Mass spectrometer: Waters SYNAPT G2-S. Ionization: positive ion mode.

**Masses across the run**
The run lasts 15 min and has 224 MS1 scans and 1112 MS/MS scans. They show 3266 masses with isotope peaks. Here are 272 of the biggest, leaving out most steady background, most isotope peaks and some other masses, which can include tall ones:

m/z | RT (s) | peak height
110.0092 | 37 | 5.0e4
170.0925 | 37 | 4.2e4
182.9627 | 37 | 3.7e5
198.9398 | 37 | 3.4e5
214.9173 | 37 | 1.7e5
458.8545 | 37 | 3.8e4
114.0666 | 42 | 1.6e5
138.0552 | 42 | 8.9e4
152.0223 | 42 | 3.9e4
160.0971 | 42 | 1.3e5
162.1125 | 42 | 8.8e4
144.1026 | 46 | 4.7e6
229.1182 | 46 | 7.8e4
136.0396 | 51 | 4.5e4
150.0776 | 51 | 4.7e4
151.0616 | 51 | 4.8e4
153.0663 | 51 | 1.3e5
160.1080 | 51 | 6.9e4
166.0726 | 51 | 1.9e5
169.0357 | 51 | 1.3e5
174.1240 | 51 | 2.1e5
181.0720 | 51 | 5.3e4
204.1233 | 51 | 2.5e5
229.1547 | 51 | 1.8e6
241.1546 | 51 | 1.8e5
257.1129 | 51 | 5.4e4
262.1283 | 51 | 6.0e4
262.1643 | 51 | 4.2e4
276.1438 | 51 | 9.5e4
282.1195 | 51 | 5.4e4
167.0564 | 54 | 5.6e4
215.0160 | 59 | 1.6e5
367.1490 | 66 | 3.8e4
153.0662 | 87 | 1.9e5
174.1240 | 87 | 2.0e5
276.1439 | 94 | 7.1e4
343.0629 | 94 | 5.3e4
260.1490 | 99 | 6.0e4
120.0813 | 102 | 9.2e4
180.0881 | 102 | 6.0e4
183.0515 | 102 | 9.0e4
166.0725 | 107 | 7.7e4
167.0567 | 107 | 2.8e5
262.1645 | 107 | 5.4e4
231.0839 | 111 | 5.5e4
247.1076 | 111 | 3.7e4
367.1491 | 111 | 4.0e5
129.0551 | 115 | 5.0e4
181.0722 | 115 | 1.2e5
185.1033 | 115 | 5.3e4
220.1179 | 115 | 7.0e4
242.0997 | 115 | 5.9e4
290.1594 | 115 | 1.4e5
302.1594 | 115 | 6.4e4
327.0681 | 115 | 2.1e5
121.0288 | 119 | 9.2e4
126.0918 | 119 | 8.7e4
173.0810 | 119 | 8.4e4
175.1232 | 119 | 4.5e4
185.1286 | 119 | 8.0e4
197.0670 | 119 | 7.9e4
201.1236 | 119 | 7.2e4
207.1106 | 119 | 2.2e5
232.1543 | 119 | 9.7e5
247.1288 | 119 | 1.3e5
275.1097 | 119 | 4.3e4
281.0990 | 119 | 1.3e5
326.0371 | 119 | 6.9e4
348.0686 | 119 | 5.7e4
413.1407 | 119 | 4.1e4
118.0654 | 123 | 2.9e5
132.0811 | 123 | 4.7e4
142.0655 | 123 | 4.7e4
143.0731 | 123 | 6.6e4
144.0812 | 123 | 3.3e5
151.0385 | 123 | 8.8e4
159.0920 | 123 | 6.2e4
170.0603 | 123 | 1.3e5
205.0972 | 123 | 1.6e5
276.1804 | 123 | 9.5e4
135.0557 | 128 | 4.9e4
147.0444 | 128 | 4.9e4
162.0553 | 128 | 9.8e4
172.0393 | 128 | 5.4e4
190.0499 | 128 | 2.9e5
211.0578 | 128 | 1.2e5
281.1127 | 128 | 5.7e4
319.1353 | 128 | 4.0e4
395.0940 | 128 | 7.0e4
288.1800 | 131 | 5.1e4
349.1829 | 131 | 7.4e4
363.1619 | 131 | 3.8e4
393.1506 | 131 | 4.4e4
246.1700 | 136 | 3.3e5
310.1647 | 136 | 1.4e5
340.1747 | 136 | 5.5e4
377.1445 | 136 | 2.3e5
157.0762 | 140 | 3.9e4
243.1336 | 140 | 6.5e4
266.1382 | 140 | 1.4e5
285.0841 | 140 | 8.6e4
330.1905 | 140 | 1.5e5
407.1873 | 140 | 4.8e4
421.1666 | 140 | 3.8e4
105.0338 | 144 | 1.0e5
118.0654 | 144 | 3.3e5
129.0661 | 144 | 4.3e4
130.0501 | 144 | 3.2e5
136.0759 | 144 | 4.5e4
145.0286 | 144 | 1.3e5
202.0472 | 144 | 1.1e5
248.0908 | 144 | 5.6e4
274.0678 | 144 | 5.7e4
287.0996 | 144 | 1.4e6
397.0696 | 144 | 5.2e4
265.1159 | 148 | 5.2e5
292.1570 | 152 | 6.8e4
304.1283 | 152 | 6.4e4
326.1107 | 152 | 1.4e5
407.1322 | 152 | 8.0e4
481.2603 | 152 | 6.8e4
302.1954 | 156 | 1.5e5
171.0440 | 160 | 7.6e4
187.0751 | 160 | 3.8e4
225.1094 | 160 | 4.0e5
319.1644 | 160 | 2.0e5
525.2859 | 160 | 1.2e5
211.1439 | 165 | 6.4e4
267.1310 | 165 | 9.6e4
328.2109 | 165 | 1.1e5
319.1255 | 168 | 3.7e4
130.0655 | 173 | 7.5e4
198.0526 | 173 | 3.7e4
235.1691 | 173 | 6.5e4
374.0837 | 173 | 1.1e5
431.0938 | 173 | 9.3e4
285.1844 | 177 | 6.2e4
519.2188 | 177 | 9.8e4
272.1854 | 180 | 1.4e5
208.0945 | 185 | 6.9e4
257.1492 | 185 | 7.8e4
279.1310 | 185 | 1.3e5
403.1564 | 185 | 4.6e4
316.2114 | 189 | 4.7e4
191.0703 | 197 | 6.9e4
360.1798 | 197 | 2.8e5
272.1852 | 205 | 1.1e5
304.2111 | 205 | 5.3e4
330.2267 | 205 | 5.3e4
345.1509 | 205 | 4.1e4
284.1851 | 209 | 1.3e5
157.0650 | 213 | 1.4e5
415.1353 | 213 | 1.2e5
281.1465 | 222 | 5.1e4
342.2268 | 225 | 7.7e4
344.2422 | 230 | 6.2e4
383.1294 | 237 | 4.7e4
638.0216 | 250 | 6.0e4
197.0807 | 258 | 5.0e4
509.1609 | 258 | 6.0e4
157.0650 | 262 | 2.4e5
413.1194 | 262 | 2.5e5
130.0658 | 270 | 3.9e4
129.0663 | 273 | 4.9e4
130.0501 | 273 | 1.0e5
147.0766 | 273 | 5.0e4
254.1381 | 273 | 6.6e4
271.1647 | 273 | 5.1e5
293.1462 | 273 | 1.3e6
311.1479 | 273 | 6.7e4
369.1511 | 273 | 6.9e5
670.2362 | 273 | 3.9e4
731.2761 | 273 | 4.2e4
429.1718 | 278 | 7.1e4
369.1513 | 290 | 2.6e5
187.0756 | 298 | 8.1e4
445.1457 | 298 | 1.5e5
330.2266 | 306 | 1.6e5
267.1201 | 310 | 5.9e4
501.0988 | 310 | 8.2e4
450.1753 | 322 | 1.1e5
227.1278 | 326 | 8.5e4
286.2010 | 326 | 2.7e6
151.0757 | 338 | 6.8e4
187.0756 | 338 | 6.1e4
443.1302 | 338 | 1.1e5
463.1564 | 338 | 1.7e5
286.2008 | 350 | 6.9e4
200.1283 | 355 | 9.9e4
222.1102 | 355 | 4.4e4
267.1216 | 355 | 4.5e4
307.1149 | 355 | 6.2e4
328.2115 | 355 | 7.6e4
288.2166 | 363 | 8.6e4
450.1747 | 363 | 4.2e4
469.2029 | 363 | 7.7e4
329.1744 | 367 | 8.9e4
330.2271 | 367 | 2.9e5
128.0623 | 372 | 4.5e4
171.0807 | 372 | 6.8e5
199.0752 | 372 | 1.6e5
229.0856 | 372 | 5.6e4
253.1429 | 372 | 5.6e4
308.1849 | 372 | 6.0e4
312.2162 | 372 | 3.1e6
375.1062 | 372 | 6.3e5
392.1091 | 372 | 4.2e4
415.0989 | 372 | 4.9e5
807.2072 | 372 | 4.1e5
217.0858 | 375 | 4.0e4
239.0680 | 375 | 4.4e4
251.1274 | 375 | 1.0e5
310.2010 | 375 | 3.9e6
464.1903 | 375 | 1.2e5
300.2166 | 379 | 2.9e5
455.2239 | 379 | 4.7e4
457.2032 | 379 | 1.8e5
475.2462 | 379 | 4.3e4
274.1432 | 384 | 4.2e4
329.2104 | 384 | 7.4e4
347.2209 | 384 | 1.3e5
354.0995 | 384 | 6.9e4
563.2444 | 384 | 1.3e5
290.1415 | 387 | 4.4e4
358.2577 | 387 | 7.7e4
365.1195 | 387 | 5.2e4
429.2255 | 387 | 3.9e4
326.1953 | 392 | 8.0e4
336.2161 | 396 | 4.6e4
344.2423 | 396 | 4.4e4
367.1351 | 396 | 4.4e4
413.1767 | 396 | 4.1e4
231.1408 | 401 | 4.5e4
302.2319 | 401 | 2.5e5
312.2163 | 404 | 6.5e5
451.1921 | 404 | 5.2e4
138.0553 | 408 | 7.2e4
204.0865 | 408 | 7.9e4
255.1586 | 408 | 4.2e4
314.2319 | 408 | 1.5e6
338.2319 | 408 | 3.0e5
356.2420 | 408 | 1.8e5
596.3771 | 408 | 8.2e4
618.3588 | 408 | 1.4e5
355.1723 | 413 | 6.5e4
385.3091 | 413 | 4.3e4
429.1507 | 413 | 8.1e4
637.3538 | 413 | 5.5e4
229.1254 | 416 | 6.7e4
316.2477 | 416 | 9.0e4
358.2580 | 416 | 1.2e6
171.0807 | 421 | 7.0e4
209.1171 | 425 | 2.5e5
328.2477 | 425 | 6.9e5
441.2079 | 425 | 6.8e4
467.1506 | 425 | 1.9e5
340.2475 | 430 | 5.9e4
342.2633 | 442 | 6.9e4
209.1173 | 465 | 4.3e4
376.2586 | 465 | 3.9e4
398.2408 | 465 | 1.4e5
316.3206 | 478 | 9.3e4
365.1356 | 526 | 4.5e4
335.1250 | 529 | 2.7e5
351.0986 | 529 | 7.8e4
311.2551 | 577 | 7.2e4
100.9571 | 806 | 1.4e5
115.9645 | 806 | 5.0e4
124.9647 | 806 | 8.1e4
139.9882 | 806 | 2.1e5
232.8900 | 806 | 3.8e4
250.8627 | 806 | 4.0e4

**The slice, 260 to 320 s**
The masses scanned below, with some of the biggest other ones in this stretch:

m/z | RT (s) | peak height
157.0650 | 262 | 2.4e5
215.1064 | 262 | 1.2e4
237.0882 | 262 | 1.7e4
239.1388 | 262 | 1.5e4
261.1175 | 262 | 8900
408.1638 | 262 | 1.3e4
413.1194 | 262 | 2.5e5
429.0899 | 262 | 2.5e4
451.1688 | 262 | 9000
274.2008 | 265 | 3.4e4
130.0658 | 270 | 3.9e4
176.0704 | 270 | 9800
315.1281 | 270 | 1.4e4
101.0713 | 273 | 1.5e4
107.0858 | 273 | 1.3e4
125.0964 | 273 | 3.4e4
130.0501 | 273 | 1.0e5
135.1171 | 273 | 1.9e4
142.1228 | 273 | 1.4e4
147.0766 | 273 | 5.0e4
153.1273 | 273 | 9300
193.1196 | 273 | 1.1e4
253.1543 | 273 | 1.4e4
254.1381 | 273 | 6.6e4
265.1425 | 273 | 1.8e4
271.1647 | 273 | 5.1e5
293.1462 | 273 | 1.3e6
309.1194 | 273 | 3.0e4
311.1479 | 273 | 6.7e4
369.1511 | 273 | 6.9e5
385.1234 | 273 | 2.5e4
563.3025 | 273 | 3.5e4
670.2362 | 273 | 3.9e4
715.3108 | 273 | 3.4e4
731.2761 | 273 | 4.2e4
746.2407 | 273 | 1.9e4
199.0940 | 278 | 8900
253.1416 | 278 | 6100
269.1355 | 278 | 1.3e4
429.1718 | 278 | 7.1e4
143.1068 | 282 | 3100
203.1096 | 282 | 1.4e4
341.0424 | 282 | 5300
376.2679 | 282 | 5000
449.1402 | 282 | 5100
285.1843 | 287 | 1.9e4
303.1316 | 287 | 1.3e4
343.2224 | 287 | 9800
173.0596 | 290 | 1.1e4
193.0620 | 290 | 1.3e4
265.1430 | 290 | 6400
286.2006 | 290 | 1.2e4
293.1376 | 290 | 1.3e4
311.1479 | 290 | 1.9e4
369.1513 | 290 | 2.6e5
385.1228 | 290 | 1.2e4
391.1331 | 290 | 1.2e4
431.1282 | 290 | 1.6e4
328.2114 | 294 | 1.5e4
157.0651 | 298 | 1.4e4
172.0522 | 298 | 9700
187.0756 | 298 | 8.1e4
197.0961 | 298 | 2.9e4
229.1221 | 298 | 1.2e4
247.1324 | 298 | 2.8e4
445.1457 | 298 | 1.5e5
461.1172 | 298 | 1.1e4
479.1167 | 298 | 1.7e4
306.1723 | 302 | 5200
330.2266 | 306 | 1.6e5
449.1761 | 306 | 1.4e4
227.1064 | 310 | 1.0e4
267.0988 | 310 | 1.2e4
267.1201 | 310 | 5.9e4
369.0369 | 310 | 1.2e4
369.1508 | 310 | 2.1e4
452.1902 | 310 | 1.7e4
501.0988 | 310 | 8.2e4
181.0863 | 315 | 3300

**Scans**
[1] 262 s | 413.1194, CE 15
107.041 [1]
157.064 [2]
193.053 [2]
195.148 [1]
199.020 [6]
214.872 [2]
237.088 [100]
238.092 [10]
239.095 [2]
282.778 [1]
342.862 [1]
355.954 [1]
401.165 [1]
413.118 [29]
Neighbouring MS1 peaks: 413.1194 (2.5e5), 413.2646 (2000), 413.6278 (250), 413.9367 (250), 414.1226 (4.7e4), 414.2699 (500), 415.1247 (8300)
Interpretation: Neutral losses: C6H8O6 to 237.088. Tentative formulas, best first: C17H21N2O10+, score 0.52. If right, neutral C17H20N2O10, [M+H]+. Assuming C17H21N2O10+: fragments: 237.088 C11H13N2O4+, 199.020 C3H7N2O8+. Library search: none.

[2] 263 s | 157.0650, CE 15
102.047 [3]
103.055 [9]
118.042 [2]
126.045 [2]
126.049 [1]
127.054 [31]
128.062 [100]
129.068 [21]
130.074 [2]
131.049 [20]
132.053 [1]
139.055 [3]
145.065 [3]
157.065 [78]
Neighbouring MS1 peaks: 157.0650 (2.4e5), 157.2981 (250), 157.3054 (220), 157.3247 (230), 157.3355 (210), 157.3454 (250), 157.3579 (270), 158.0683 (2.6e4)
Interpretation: The ion is C11H9O+. Confidence 1.00.
Annotated peaks: 157.065 C11H9O+ (precursor); 131.049 C9H7O+ (loss of C2H2); 127.054 C10H7+ (loss of CH2O); 103.055 C8H7+ (loss of C3H2O)

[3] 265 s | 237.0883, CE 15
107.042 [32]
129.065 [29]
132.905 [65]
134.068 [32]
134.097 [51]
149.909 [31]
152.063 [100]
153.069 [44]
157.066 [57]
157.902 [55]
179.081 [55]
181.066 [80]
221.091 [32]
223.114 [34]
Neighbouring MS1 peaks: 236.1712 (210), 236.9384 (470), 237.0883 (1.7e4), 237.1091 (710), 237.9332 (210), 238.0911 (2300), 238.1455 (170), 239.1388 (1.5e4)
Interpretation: Small ions: 134.097 C9H12N+. Formula: undetermined. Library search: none.

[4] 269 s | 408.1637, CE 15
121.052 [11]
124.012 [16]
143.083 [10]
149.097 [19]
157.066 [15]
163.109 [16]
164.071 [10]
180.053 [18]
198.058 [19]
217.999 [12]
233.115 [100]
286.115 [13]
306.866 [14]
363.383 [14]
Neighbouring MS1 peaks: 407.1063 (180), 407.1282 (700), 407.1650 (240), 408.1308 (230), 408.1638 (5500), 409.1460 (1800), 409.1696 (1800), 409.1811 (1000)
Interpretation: Formula: undetermined. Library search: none.

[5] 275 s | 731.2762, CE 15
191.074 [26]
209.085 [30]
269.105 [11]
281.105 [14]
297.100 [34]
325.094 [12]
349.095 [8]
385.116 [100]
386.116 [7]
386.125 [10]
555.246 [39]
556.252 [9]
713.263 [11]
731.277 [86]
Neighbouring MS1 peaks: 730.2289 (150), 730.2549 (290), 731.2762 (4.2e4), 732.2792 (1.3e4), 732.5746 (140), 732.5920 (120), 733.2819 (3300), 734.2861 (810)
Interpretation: Neutral losses: H2O to 713.263, C6H8O6 to 555.246. Tentative formulas, best first: C34H43N4O14+, score 0.17. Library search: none.

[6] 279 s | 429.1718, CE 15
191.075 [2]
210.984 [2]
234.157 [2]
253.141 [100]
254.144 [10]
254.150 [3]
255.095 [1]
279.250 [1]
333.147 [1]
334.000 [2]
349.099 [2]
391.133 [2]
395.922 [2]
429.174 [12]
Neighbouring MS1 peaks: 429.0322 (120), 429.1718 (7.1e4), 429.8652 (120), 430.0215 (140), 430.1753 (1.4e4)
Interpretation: The ion is C18H30NaO10+. This scan alone may not settle the call. Confidence 0.96.
Annotated peaks: 429.174 C18H30NaO10+ (precursor); 253.141 C12H22NaO4+

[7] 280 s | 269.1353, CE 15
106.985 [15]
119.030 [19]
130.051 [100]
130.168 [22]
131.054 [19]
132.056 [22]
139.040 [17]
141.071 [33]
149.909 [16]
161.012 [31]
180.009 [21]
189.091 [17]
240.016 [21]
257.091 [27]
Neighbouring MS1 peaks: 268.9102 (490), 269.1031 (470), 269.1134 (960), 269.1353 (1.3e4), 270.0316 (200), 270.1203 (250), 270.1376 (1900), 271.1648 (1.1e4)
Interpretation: Small ions: 141.071 C11H9+. Formula: undetermined. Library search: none.

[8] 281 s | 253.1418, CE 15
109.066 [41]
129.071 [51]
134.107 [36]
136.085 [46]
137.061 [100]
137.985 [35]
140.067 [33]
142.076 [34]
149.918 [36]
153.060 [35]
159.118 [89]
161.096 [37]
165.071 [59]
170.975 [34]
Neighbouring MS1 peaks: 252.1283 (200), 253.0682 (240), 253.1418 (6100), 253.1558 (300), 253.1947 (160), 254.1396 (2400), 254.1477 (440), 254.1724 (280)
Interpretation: Ion formula probably C14H21O4+. This scan alone may not settle the call. Much of the strong signal is not assigned to this ion.

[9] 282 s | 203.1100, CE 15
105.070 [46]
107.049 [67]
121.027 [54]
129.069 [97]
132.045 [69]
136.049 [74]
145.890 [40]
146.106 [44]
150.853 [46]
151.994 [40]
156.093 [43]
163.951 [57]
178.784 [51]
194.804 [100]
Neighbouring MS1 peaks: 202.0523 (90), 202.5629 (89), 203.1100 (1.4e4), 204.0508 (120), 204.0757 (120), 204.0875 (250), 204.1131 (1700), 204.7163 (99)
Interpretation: Formula: undetermined. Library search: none.

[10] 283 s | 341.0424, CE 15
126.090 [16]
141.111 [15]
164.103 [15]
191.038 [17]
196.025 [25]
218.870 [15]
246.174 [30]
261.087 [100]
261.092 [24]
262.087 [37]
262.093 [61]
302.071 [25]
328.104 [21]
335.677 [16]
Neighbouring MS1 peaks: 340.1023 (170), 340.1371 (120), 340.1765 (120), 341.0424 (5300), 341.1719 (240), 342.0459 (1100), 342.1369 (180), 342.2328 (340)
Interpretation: Ion formula probably C16H14KO6+. Another ion of the same compound would help confirm this. Much of the strong signal is not assigned to this ion.

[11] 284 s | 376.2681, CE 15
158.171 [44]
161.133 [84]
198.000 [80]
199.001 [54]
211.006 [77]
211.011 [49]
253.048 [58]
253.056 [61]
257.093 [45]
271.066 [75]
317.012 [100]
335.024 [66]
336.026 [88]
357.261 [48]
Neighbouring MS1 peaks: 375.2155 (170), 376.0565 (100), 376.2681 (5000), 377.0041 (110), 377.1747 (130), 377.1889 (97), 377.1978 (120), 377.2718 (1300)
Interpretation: Small ions: 161.133 C12H17+. Formula: undetermined. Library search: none.

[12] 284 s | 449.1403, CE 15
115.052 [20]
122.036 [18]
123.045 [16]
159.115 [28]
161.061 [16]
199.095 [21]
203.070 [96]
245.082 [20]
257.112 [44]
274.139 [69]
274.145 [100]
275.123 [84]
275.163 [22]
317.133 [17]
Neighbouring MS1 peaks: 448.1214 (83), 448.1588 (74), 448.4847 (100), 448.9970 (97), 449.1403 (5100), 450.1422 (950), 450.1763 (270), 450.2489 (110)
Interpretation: Small ions: 123.045 C7H7O2+. Formula: undetermined. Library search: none.

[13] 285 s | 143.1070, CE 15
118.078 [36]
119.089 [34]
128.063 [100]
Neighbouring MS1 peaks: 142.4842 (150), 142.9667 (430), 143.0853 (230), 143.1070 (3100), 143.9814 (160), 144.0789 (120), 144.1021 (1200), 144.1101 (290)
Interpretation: Ion formula probably C8H15O2+. This scan alone may not settle the call. Much of the strong signal is not assigned to this ion.

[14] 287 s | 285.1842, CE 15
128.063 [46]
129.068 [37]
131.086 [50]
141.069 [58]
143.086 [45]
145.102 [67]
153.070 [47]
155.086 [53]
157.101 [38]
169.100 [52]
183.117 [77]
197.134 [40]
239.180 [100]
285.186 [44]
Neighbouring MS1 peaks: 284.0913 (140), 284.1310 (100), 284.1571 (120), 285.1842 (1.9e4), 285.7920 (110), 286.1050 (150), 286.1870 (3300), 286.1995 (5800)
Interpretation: The ion is C19H25O2+. Confidence 1.00.
Annotated peaks: 285.186 C19H25O2+ (precursor); 239.180 C18H23+ (loss of CH2O2); 197.134 C15H17+ (loss of C4H8O2); 183.117 C14H15+; 169.100 C13H13+; 157.101 C12H13+; 155.086 C12H11+; 153.070 C12H9+; 145.102 C11H13+; 143.086 C11H11+; 141.069 C11H9+; 131.086 C10H11+

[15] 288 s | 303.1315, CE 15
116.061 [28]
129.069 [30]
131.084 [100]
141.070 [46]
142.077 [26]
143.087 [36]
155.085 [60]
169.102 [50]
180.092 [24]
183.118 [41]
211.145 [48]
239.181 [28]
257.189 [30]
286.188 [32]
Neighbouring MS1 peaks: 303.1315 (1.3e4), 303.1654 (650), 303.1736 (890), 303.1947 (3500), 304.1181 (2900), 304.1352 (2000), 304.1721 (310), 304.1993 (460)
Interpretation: Ion formula probably C14H20N2NaO4+. Another ion of the same compound would help confirm this. Confidence 0.63.
Annotated peaks: 211.145 C11H19N2O2+ (loss of C3HNaO2); 169.102 C13H13+; 155.085 C12H11+; 143.087 C11H11+; 141.070 C11H9+

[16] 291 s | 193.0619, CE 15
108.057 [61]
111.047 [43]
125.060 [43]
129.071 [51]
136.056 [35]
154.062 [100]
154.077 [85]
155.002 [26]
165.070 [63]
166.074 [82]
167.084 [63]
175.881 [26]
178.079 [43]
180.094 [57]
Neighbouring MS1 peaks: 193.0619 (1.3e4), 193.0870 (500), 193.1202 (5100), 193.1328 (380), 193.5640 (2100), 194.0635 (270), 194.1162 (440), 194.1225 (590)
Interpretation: Small ions: 129.071 C10H9+. Formula: undetermined. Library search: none.

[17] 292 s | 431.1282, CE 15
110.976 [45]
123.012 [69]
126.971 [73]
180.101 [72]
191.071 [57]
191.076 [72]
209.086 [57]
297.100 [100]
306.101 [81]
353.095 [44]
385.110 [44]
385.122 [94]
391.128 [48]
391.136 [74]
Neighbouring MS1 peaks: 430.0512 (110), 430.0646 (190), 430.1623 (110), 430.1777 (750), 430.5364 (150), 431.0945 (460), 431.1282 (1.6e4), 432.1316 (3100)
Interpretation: Neutral losses: CH2O2 to 385.122. Formula: undetermined. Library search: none.

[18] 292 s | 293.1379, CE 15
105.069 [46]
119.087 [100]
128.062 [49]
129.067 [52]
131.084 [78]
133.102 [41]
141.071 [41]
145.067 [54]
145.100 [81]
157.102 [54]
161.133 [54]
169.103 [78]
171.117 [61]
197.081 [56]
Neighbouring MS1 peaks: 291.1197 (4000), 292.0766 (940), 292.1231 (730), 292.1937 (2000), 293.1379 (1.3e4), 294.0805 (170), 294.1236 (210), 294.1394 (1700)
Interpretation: Ion formula probably C16H21O5+. Much of the strong signal is not assigned to this ion.

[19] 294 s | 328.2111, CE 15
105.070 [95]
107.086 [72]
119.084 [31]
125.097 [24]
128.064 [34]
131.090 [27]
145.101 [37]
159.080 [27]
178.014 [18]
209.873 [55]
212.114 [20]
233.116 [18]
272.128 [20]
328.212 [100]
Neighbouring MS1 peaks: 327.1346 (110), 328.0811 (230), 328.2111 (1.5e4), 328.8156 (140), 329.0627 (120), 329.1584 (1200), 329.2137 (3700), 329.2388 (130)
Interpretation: Ion formula probably C17H30NO5+. This spectrum alone may not be enough to confirm it. Much of the strong signal is not assigned to this ion.

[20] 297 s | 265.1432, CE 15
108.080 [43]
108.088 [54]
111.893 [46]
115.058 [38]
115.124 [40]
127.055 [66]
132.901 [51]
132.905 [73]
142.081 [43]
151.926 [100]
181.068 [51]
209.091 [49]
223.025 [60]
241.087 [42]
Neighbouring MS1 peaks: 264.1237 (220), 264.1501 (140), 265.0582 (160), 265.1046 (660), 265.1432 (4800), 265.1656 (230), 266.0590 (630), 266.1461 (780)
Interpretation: Ion formula probably C15H21O4+. Much of the strong signal is not assigned to this ion.

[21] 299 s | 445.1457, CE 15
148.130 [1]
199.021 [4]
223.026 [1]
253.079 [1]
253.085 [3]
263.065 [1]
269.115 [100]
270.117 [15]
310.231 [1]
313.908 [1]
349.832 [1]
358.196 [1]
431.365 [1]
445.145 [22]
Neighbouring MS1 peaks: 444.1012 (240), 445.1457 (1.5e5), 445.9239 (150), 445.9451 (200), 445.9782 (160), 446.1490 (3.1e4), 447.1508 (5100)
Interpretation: Ion formula probably C21H26NaO9+. Another ion of the same compound would help confirm this. Confidence 0.55.
Annotated peaks: 445.145 C21H26NaO9+ (precursor); 269.115 C15H18NaO3+

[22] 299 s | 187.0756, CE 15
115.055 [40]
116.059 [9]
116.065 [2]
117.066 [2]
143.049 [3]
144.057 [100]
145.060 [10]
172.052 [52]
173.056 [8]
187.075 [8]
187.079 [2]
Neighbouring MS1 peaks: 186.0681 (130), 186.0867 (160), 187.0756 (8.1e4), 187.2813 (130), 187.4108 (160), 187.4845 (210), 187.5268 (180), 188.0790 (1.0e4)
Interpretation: The ion is C12H11O2+. Confidence 1.00.
Annotated peaks: 187.075 C12H11O2+ (precursor); 115.055 C9H7+ (loss of C3H4O2)

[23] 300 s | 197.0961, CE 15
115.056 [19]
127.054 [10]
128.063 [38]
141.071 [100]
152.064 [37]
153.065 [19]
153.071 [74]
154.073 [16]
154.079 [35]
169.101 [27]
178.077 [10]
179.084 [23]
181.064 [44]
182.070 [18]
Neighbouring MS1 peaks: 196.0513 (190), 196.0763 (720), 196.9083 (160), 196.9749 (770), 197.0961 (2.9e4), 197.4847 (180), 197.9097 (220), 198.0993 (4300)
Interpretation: The ion is C14H13O+. Confidence 0.99.
Annotated peaks: 181.064 C13H9O+ (loss of CH4); 179.084 C14H11+ (loss of H2O); 169.101 C13H13+ (loss of CO); 153.071 C12H9+ (loss of C2H4O); 141.071 C11H9+ (loss of C3H4O); 127.054 C10H7+ (loss of C4H6O)

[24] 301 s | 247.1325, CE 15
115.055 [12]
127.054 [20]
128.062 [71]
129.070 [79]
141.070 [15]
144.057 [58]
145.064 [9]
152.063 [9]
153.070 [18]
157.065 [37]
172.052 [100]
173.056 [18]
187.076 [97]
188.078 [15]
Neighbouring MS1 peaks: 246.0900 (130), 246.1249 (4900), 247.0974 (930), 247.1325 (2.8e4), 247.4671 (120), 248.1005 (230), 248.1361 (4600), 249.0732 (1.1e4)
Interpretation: The ion is C15H19O3+. Confidence 0.99.
Annotated peaks: 187.076 C12H11O2+ (loss of C3H8O); 157.065 C11H9O+ (loss of C4H10O2); 153.070 C12H9+; 145.064 C10H9O+; 141.070 C11H9+; 129.070 C10H9+; 127.054 C10H7+; 115.055 C9H7+

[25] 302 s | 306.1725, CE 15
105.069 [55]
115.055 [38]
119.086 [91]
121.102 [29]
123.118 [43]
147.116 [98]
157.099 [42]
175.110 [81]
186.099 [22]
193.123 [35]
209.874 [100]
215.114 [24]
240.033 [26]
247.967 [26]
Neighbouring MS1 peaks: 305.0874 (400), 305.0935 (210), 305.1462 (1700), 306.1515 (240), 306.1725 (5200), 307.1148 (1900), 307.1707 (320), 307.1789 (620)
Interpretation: Small ions: 123.118 C9H15+, 121.102 C9H13+, 119.086 C9H11+, 115.055 C9H7+. Formula: undetermined. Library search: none.

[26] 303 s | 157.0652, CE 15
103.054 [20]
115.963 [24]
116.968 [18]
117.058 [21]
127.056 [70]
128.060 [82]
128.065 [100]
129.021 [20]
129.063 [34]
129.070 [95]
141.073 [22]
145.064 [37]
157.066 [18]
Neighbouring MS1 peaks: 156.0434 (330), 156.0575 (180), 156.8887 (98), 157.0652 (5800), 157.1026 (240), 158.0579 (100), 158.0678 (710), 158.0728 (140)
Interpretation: Elutes with scan 24, whose fragments include this mass, so it may be a piece formed before the scan. From this scan alone: Ion formula probably C11H9O+. Much of the strong signal is not assigned to this ion.

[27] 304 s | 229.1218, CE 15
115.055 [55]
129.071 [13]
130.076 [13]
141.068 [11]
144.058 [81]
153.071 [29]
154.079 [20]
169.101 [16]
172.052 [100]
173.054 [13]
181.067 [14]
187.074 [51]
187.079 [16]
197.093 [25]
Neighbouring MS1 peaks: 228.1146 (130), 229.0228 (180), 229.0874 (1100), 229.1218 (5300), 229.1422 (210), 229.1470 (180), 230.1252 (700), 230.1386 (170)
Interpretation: Ion formula probably C15H17O2+. Confidence 0.77.
Annotated peaks: 187.074 C12H11O2+ (loss of C3H6); 169.101 C13H13+ (loss of C2H4O2); 153.071 C12H9+ (loss of C3H8O2); 129.071 C10H9+; 115.055 C9H7+

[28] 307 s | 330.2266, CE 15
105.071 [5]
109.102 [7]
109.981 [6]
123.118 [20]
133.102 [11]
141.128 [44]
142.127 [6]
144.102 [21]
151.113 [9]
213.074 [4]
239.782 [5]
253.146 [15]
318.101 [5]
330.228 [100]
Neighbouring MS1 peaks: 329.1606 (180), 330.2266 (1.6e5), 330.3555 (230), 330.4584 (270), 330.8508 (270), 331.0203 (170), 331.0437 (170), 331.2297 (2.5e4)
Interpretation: Ion formula probably C17H32NO5+. Confidence 0.76.
Annotated peaks: 330.228 C17H32NO5+ (precursor); 253.146 C14H21O4+; 144.102 C7H14NO2+; 141.128 C9H17O+; 133.102 C10H13+; 123.118 C9H15+; 109.102 C8H13+

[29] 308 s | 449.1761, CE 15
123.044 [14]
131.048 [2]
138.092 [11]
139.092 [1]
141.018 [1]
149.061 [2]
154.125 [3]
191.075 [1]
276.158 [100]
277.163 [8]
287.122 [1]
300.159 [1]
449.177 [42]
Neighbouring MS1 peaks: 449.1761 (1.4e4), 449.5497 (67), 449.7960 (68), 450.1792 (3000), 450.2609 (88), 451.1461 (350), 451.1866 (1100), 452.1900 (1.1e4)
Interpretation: Small ions: 138.092 C8H12NO+. Tentative formulas, best first: C18H29N2O11+, score 0.46. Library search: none.

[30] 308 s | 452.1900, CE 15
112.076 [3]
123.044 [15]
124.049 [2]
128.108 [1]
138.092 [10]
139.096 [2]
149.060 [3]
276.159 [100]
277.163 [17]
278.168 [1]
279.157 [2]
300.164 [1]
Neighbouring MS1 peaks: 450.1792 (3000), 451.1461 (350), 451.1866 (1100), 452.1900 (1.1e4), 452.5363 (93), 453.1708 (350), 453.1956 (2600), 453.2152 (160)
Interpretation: Ion C22H30NO9+, likely [M+H]+ of C22H29NO9; structure open. Confidence 0.93. Class: Organooxygen compounds.
Structure candidates for C22H29NO9 [M+H]+, most likely first: O=C(O)C1OC(Oc2cc(CCC=CC(=O)N3CCCCC3)ccc2O)C(O)C(O)C1O (in silico), p=0.08; O=C(O)C1OC(Oc2ccc(CCC=CC(=O)N3CCCCC3)cc2O)C(O)C(O)C1O (in silico), p=0.03; something else, p=0.89
Annotated peaks: 276.159 C16H22NO3+; 138.092 C8H12NO+; 123.044 C7H7O2+

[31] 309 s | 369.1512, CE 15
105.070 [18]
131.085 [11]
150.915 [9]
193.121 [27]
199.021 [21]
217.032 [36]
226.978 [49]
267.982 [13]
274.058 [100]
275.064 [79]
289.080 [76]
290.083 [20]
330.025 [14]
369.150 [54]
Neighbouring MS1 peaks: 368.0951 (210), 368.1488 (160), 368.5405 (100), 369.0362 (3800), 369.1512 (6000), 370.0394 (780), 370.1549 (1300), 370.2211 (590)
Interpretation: Ion formula probably C16H26NaO8+. This scan alone may not settle the call. Much of the strong signal is not assigned to this ion.

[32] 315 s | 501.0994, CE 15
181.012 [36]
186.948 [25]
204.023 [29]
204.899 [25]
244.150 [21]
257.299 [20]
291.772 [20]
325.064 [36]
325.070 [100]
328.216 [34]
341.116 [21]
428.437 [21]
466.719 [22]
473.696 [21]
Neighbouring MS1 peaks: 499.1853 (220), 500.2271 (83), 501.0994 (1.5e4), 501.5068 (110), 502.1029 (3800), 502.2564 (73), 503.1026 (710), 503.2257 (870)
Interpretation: Ion formula probably C22H22NaO12+. Much of the strong signal is not assigned to this ion.

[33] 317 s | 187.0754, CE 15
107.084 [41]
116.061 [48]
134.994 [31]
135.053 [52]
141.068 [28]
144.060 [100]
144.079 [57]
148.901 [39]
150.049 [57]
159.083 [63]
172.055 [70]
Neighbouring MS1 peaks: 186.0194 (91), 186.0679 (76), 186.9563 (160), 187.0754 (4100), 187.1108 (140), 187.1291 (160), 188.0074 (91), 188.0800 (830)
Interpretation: Ion formula probably C12H11O2+. Much of the strong signal is not assigned to this ion.

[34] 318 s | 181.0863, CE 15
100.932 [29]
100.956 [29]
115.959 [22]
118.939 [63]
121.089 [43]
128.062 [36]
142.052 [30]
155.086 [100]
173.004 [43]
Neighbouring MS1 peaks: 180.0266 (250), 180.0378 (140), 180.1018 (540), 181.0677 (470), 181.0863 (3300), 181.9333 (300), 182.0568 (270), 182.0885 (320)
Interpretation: The ion is C10H13O3+. This scan alone may not settle the call. Much of the strong signal is not assigned to this ion.

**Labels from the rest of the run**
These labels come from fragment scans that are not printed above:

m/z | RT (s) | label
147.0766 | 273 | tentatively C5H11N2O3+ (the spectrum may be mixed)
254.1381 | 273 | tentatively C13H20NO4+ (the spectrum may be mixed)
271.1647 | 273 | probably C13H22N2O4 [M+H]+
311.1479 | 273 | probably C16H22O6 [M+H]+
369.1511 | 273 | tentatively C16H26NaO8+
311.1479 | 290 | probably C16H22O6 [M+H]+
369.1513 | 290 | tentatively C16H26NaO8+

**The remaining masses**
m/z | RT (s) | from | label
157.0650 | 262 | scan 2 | C11H9O+
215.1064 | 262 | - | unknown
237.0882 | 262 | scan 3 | unknown
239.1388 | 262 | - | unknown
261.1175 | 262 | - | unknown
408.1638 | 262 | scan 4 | unknown
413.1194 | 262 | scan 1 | unknown
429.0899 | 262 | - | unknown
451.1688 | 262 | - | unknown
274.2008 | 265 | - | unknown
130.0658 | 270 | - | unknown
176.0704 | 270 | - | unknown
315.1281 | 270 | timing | probably [M+2Na-H]+ of the molecule that gives 271.1647 (C13H22N2O4)
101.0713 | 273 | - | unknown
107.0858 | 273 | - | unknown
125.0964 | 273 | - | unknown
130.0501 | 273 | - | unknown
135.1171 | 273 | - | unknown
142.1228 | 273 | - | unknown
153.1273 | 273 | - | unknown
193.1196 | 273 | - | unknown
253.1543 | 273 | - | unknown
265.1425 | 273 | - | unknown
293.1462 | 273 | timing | probably [M+Na]+ of the molecule that gives 271.1647 (C13H22N2O4)
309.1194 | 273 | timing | probably [M+K]+ of the molecule that gives 271.1647 (C13H22N2O4)
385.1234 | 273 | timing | probably [M+K]+ of the molecule that gives 369.1511 (tentatively C16H26O8)
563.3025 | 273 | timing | probably [2M+Na]+ of the molecule that gives 271.1647 (C13H22N2O4)
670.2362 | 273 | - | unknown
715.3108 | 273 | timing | probably [2M+Na]+ of the molecule that gives 369.1511 (tentatively C16H26O8)
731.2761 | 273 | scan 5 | unknown
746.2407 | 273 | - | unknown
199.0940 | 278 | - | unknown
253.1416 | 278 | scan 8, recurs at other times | tentatively C14H21O4+ (the spectrum may be mixed) (perhaps background, or a peak's tail)
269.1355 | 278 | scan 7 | unknown
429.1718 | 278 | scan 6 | probably C18H30NaO10+
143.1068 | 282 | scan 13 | tentatively C8H15O2+ (the spectrum may be mixed)
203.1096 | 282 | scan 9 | unknown
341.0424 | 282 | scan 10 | tentatively C16H14KO6+ (the spectrum may be mixed)
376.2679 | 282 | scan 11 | unknown
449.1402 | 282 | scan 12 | unknown
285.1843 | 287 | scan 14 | C19H25O2+
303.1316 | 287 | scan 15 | tentatively C14H20N2NaO4+
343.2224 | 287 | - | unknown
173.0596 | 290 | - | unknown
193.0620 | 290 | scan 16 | unknown
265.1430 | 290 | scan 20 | tentatively C15H21O4+ (the spectrum may be mixed)
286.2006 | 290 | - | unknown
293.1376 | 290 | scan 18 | tentatively C16H21O5+ (the spectrum may be mixed)
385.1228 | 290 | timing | probably [M+K]+ of the molecule that gives 369.1513 (tentatively C16H26O8)
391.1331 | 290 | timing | probably [M+2Na-H]+ of the molecule that gives 369.1513 (tentatively C16H26O8)
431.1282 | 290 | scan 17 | unknown
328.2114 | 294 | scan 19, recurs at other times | tentatively C17H30NO5+ (the spectrum may be mixed) (perhaps background, or a peak's tail)
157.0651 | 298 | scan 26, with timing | C11H9O+, probably an in-source fragment of the molecule that gives 247.1324 (C15H19O3+)
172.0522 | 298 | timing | probably an in-source fragment of the molecule that gives 187.0756 (C12H11O2+)
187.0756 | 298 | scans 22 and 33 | C12H11O2+
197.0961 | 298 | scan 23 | C14H13O+
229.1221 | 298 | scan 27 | tentatively C15H17O2+
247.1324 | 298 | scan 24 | C15H19O3+
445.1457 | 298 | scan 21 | tentatively C21H26NaO9+
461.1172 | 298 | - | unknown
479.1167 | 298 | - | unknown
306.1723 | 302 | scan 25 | unknown
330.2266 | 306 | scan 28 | tentatively C17H32NO5+
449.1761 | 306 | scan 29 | unknown
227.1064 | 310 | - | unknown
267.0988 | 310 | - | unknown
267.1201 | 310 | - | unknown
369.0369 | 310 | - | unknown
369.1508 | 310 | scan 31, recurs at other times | tentatively C16H26NaO8+ (the spectrum may be mixed) (perhaps background, or a peak's tail)
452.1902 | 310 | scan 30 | probably C22H29NO9 [M+H]+
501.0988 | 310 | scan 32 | tentatively C22H22NaO12+ (the spectrum may be mixed)
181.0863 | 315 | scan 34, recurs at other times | probably C10H13O3+ (the spectrum may be mixed) (perhaps background, or a peak's tail)

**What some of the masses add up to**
- At 273 s, 5 masses probably come from one molecule, C13H22N2O4: 271.1647 [M+H]+, 293.1462 [M+Na]+, 309.1194 [M+K]+, 315.1281 [M+2Na-H]+ and 563.3025 [2M+Na]+.
- At 273 s, 3 masses probably come from one molecule, C16H26O8: 369.1511 [M+Na]+, 385.1234 [M+K]+ and 715.3108 [2M+Na]+.
- At 290 s, 3 masses probably come from one molecule, C16H26O8: 369.1513 [M+Na]+, 385.1228 [M+K]+ and 391.1331 [M+2Na-H]+.